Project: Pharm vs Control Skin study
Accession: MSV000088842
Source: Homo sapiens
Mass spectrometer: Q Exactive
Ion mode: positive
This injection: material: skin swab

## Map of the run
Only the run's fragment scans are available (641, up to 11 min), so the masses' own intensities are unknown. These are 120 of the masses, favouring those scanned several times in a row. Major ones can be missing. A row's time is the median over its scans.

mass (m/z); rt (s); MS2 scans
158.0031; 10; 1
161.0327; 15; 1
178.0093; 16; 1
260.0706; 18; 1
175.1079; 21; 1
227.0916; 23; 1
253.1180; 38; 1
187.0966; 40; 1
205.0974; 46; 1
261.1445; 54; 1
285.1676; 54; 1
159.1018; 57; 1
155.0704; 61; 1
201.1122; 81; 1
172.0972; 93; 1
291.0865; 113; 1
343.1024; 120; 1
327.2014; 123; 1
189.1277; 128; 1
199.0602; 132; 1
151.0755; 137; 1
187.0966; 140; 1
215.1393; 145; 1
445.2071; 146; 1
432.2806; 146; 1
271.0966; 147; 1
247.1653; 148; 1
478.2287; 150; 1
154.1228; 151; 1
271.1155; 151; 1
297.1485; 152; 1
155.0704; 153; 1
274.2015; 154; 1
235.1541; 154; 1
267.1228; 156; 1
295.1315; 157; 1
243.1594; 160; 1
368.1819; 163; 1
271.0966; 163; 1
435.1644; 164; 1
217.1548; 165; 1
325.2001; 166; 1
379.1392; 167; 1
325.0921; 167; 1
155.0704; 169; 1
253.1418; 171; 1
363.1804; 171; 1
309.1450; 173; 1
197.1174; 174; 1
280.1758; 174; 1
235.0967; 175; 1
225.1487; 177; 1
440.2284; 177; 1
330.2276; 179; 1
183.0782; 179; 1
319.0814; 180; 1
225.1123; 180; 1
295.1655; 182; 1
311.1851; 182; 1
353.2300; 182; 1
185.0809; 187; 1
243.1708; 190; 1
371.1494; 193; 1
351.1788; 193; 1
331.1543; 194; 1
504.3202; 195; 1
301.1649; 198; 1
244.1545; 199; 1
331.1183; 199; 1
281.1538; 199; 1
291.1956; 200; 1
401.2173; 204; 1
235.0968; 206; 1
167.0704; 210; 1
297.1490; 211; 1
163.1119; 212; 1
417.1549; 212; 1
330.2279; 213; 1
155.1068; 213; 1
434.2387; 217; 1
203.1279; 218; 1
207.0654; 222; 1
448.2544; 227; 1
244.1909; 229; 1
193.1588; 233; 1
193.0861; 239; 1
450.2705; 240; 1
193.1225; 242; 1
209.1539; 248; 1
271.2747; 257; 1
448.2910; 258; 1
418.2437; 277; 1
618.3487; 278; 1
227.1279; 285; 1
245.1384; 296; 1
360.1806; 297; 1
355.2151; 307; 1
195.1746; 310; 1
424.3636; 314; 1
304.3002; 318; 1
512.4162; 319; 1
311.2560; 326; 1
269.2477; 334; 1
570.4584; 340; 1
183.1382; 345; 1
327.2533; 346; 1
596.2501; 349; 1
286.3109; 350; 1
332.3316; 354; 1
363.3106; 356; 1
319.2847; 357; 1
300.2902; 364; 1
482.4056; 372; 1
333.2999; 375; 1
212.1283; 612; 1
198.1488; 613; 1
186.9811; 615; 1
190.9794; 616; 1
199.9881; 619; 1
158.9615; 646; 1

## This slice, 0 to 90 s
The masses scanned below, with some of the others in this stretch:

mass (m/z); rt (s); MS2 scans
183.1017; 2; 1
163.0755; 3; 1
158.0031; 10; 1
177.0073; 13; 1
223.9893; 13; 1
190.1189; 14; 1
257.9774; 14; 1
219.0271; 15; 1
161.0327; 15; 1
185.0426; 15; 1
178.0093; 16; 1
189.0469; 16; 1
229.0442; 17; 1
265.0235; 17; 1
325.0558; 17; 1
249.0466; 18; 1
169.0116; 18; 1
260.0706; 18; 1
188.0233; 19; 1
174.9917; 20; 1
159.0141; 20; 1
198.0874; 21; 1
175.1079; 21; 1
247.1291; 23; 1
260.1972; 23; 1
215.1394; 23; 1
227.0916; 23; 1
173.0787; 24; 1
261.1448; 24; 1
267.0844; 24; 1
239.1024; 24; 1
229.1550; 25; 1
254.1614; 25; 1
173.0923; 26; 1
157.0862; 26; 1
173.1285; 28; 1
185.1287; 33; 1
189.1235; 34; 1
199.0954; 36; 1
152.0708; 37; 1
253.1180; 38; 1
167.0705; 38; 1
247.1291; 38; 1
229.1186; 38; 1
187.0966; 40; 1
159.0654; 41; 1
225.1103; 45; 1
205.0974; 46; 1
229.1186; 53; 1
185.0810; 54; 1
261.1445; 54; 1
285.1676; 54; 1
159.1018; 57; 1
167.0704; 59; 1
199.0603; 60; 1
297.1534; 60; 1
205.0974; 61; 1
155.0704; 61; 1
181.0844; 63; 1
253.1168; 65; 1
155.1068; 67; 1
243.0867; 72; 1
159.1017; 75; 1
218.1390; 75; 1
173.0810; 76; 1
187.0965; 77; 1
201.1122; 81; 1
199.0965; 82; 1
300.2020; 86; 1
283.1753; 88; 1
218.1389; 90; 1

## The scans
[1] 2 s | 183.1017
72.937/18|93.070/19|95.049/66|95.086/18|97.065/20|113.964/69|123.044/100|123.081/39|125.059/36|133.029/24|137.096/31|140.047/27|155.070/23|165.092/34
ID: C10H15O3+; most likely C10H14O3 as [M+H]+. No structure assigned. Estimated probability 0.81.
Peak formulas, by exact mass: 165.092 C10H13O2+ loss of H2O | 155.070 C8H11O3+ loss of C2H4 | 140.047 C7H8O3+• | 137.096 C9H13O+ loss of CH2O2 | 125.059 C7H9O2+ loss of C3H6O | 123.081 C8H11O+ loss of C2H4O2 | 123.044 C7H7O2+ loss of C3H8O | 97.065 C6H9O+ loss of C4H6O2 | 95.086 C7H11+ loss of C3H4O3 | 95.049 C6H7O+ loss of C4H8O2 | 93.070 C7H9+ loss of C3H6O3

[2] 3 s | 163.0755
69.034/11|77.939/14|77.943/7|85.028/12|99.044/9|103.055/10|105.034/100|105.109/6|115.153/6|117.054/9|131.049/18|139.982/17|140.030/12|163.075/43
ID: C10H11O2+; most likely C10H10O2 as [M+H]+. No structure assigned. Estimated probability 0.88.
Candidates for C10H10O2 [M+H]+, with the chance of each: Benzoylacetone, CC(=O)CC(=O)c1ccccc1, p=0.37 | none of these, p=0.63
Peak formulas, by exact mass: 163.075 precursor | 131.049 C9H7O+ loss of CH4O | 105.034 C7H5O+ loss of C3H6O | 103.055 C8H7+ loss of C2H4O2 | 99.044 C5H7O2+ loss of C5H4 | 85.028 C4H5O2+ loss of C6H6 | 69.034 C4H5O+ loss of C6H6O

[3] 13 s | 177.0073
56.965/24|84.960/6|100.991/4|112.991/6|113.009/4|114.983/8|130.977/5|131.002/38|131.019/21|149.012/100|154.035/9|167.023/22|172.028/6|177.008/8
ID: Likely calcium adduct ion: CaC4H9O5+. Estimated probability 0.97.

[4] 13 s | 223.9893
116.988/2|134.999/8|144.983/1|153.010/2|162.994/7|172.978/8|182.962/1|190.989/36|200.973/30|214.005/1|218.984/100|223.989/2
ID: Reads as metal adduct ion. Estimated probability 0.58.

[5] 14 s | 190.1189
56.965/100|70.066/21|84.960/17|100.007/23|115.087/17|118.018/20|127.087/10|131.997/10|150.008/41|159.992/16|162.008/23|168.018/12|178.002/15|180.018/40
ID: C7H16N3O3+; most likely C7H15N3O3 as [M+H]+. No structure assigned. Much of the strong signal is not assigned to this ion.

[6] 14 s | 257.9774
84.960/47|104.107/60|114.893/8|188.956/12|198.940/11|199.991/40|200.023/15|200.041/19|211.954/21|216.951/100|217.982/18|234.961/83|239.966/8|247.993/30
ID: Reads as inorganic or metal-containing ion. Estimated probability 0.80.

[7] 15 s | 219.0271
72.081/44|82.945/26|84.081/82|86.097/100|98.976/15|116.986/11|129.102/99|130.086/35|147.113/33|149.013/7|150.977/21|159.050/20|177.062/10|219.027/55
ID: No confident match or formula.

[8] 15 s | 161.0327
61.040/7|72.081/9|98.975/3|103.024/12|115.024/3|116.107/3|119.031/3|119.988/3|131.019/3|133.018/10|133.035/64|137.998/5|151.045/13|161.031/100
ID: Unassigned.

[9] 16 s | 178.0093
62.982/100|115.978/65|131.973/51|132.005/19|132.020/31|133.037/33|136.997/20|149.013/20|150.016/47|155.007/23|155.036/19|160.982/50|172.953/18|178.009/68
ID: Precursor loses NH3 to 160.982, CH2O2 to 132.005.

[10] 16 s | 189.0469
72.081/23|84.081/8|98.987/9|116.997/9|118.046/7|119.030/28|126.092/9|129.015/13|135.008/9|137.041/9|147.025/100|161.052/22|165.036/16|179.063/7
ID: Precursor loses CO to 161.052.

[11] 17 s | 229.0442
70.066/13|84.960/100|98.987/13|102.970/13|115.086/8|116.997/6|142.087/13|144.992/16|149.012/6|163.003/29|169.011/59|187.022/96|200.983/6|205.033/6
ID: Small ions: 70.066 C4H8N+.

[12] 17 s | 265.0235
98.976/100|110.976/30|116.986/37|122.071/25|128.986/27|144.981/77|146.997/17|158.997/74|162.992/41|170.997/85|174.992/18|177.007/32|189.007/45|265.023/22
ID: Likely calcium adduct ion: CaC7H13O8+. Estimated probability 0.97.

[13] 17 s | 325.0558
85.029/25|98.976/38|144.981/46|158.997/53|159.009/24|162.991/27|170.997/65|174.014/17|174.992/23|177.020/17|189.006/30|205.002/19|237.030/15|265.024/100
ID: Small ions: 85.029 C4H5O2+.

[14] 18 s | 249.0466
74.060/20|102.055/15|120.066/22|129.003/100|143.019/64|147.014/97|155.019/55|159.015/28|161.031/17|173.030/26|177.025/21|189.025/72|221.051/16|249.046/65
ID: Precursor loses CO to 221.051, C2H4O2 to 189.025. Small ions: 102.055 C4H8NO2+, 74.060 C3H8NO+.

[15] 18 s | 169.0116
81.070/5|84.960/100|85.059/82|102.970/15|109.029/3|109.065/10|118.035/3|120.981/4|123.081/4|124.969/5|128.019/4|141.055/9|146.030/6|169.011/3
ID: Unassigned.

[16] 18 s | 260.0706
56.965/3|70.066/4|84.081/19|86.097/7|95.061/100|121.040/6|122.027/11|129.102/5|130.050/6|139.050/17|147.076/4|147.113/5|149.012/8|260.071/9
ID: Tentative composition C9H14N3O4S+. Estimated probability 0.61.
Candidates for C9H13N3O4S [M+H]+, with the chance of each: NC(CSC(CC(=O)O)c1c[nH]cn1)C(=O)O, p=0.49 | none of these, p=0.51
Peak formulas, by exact mass: 260.071 precursor | 147.076 C5H11N2O3+ | 139.050 C6H7N2O2+ | 130.050 C5H8NO3+ | 129.102 C6H13N2O+ | 122.027 C3H8NO2S+ | 121.040 C6H5N2O+ | 95.061 C5H7N2+ | 86.097 C5H12N+ | 84.081 C5H10N+

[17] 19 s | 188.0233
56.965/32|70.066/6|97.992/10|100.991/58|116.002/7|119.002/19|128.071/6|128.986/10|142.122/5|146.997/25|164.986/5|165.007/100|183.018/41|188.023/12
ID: Likely calcium adduct ion: CaC5H10NO4+. Estimated probability 0.84.

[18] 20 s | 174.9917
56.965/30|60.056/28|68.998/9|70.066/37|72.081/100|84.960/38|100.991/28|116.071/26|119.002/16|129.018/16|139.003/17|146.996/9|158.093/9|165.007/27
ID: Likely calcium adduct ion: CaC4H7O5+. A better scan would help confirm this. Estimated probability 0.91.

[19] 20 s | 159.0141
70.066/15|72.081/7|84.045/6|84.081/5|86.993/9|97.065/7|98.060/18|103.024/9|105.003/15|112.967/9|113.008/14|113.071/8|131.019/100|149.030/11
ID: Precursor loses CO to 131.019, CH2O2 to 113.008.

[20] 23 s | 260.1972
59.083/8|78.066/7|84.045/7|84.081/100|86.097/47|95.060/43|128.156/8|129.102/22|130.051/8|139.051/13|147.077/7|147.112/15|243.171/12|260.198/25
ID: C12H26N3O3+; most likely C12H25N3O3 as [M+H]+. No structure assigned. Estimated probability 0.98.
Candidates for C12H25N3O3 [M+H]+, with the chance of each: leucyllysine, CC(C)CC(N)C(=O)NC(CCCCN)C(=O)O, p=0.09 | H-Lys-Leu-OH, CC(C)CC(NC(=O)C(N)CCCCN)C(=O)O, p=0.06 | Lysyl-Isoleucine, CCC(C)C(NC(=O)C(N)CCCCN)C(=O)O, p=0.04 | none of these, p=0.81
Peak formulas, by exact mass: 260.198 precursor | 243.171 C12H23N2O3+ loss of NH3 | 147.112 C6H15N2O2+ | 147.077 C5H11N2O3+ | 139.051 C6H7N2O2+ | 129.102 C6H13N2O+ | 95.060 C5H7N2+ | 86.097 C5H12N+ | 84.081 C5H10N+ | 84.045 C4H6NO+

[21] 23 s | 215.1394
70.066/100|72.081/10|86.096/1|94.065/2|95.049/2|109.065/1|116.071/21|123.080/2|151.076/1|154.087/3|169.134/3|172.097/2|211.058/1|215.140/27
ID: C10H19N2O3+; most likely C10H18N2O3 as [M+H]+. No structure assigned. Estimated probability 0.99.
Candidates for C10H18N2O3 [M+H]+, with the chance of each: H-Pro-Val-OH, CC(C)C(NC(=O)C1CCCN1)C(=O)O, p=0.11 | none of these, p=0.89
Peak formulas, by exact mass: 215.140 precursor | 116.071 C5H10NO2+ loss of C5H9NO | 72.081 C4H10N+ | 70.066 C4H8N+

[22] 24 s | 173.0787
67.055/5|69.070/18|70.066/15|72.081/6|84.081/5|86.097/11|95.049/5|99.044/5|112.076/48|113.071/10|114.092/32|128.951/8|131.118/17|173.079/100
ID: Small ions: 113.071 C5H9N2O+, 99.044 C5H7O2+, 70.066 C4H8N+.

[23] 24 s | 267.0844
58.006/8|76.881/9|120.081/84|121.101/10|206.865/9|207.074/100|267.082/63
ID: Small ions: 120.081 C8H10N+.

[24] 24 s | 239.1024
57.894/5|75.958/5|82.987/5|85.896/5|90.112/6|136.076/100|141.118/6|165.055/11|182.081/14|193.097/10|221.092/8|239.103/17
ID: Likely Gly-Tyr, NCC(=O)NC(Cc1ccc(O)cc1)C(=O)O or a close isomer (C11H14N2O4, [M+H]+). Estimated probability 0.78.
Peak formulas, by exact mass: 239.103 precursor | 221.092 C11H13N2O3+ loss of H2O | 193.097 C10H13N2O2+ loss of CH2O2 | 182.081 C9H12NO3+ loss of C2H3NO | 165.055 C9H9O3+ loss of C2H6N2O | 136.076 C8H10NO+

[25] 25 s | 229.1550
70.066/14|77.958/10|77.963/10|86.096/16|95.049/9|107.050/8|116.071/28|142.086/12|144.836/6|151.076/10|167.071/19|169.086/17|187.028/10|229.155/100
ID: Tentative composition C11H21N2O3+. Estimated probability 0.61. Class: Carboxylic acids and derivatives.
Candidates for C11H20N2O3 [M+H]+, with the chance of each: H-Ile-Pro-OH, CCC(C)C(N)C(=O)N1CCCC1C(=O)O, p=0.25 | Leucylproline, CC(C)CC(N)C(=O)N1CCCC1C(=O)O, p=0.04 | none of these, p=0.71
Peak formulas, by exact mass: 229.155 precursor | 169.086 C9H13O3+ loss of C2H8N2 | 151.076 C9H11O2+ | 142.086 C7H12NO2+ loss of C4H9NO | 116.071 C5H10NO2+ | 107.050 C7H7O+ | 95.049 C6H7O+ | 86.096 C5H12N+ | 70.066 C4H8N+

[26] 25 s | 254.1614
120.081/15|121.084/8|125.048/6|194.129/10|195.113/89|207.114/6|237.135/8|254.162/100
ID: Tentatively Verpacamide A, NC(N)=NCCCC1NC(=O)C2CCCN2C1=O or a related isomer (C11H19N5O2, [M+H]+). Estimated probability 0.54. Class: Carboxylic acids and derivatives.
Peak formulas, by exact mass: 254.162 precursor | 237.135 C11H17N4O2+ loss of NH3 | 195.113 C10H15N2O2+ loss of CH5N3 | 194.129 C10H16N3O+ loss of CH4N2O | 120.081 C8H10N+

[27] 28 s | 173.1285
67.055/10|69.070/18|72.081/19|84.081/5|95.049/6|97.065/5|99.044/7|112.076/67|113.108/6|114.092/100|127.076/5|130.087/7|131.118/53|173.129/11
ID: C8H17N2O2+; most likely C8H16N2O2 as [M+H]+. No structure assigned. A better scan would help confirm this. Estimated probability 0.74.
Peak formulas, by exact mass: 173.129 precursor | 131.118 C6H15N2O+ loss of C2H2O | 130.087 C6H12NO2+ loss of C2H5N | 127.076 C7H11O2+ loss of CH6N2 | 114.092 C6H12NO+ loss of C2H5NO | 113.108 C6H13N2+ loss of C2H4O2 | 112.076 C6H10NO+ loss of C2H7NO | 99.044 C5H7O2+ loss of C3H10N2 | 97.065 C6H9O+ loss of C2H8N2O | 95.049 C6H7O+ | 84.081 C5H10N+ loss of C3H7NO2 | 72.081 C4H10N+ | 69.070 C5H9+ | 67.055 C5H7+

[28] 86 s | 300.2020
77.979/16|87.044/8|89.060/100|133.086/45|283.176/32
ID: Tentatively Hexaethylene glycol, OCCOCCOCCOCCOCCOCCO or a related isomer (C12H26O7, [M+NH4]+). Estimated probability 0.52.
Candidates for C12H26O7 [M+NH4]+, with the chance of each: Hexaethylene glycol, OCCOCCOCCOCCOCCOCCO, p=0.48 | none of these, p=0.52
Peak formulas, by exact mass: 283.176 C12H27O7+ loss of NH3 | 133.086 C6H13O3+ | 89.060 C4H9O2+ | 87.044 C4H7O2+

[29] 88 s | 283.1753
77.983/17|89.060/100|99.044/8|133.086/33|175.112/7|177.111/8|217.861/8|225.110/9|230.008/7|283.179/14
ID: Appears at about the same time as scan 28, and together they fit one molecule, C12H26O7, as [M+NH4]+ there and [M+H]+ here. Hexaethylene glycol, OCCOCCOCCOCCOCCOCCO; C12H26O7, [M+H]+. No standard was run. Estimated probability 0.91.
Candidates for C12H26O7 [M+H]+, with the chance of each: Hexaethylene glycol, OCCOCCOCCOCCOCCOCCO, p=0.91 | none of these, p=0.09
Peak formulas, by exact mass: 133.086 C6H13O3+ (*CCOCCOCCO) | 99.044 C5H7O2+ | 89.060 C4H9O2+ (*CCOCCO)

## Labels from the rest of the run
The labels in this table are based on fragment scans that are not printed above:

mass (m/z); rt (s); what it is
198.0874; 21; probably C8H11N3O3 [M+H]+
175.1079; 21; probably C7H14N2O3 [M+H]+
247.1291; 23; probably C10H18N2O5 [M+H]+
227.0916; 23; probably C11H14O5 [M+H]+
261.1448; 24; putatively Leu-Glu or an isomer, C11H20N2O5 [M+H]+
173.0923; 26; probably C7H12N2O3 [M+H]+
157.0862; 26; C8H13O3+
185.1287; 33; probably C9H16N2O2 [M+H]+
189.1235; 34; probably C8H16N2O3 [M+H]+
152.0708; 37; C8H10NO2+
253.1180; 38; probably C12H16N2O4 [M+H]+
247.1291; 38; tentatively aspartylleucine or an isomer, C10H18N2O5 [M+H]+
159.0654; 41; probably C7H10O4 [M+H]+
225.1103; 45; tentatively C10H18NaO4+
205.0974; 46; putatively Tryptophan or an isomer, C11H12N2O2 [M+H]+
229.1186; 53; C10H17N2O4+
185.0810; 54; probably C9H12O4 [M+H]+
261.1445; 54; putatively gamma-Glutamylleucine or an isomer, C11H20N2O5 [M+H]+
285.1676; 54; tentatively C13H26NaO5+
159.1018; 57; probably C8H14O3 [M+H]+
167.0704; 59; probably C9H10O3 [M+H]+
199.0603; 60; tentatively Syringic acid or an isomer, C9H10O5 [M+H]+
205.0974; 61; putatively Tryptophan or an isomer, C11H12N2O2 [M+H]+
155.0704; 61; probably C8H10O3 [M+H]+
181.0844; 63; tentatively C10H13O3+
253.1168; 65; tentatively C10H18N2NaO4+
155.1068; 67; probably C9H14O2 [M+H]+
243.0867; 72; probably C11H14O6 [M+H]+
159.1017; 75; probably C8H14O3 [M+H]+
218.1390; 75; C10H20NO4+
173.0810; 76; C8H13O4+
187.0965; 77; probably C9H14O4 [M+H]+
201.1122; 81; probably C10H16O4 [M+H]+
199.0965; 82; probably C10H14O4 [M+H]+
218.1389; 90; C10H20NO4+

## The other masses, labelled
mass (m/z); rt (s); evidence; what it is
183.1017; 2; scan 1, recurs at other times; probably C10H14O3 [M+H]+ (perhaps background, or a peak's tail)
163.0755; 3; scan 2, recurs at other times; probably C10H10O2 [M+H]+ (perhaps background, or a peak's tail)
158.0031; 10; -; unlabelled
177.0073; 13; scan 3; probably a calcium adduct ion
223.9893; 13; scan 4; probably a metal adduct ion
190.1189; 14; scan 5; probably C7H15N3O3 [M+H]+ (the spectrum may be mixed)
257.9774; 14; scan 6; probably an inorganic or metal-containing ion
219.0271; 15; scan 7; unlabelled
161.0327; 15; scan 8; unlabelled
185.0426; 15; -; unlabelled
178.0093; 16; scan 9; unlabelled
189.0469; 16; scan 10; unlabelled
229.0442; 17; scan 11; unlabelled
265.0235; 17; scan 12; probably a calcium adduct ion
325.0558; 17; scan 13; unlabelled
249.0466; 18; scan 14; unlabelled
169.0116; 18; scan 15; unlabelled
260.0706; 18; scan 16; tentatively C9H14N3O4S+
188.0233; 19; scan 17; probably a calcium adduct ion
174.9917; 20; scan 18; probably a calcium adduct ion
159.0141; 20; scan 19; unlabelled
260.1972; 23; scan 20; probably C12H25N3O3 [M+H]+
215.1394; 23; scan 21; probably C10H18N2O3 [M+H]+
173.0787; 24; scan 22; unlabelled
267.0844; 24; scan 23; unlabelled
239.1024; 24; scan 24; likely Gly-Tyr or an isomer, C11H14N2O4 [M+H]+
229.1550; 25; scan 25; tentatively C11H21N2O3+
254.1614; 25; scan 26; tentatively Verpacamide A or an isomer, C11H19N5O2 [M+H]+
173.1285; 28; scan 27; probably C8H16N2O2 [M+H]+
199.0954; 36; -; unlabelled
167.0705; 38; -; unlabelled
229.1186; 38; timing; probably [M+H-H2O]+ of the molecule that gives 247.1291 (tentatively aspartylleucine or an isomer)
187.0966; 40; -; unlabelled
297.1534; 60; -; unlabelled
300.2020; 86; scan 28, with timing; probably [M+NH4]+ of the molecule that gives 283.1753 (Hexaethylene glycol), usually a lab contaminant
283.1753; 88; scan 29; Hexaethylene glycol, C12H26O7 [M+H]+, usually a lab contaminant

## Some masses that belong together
- At 38 s, 2 masses probably come from one molecule, tentatively aspartylleucine or an isomer (C10H18N2O5): 247.1291 [M+H]+ and 229.1186 [M+H-H2O]+.
- At 88 s, 2 masses probably come from one molecule, Hexaethylene glycol (C12H26O7), usually a lab contaminant: 283.1753 [M+H]+ and 300.2020 [M+NH4]+.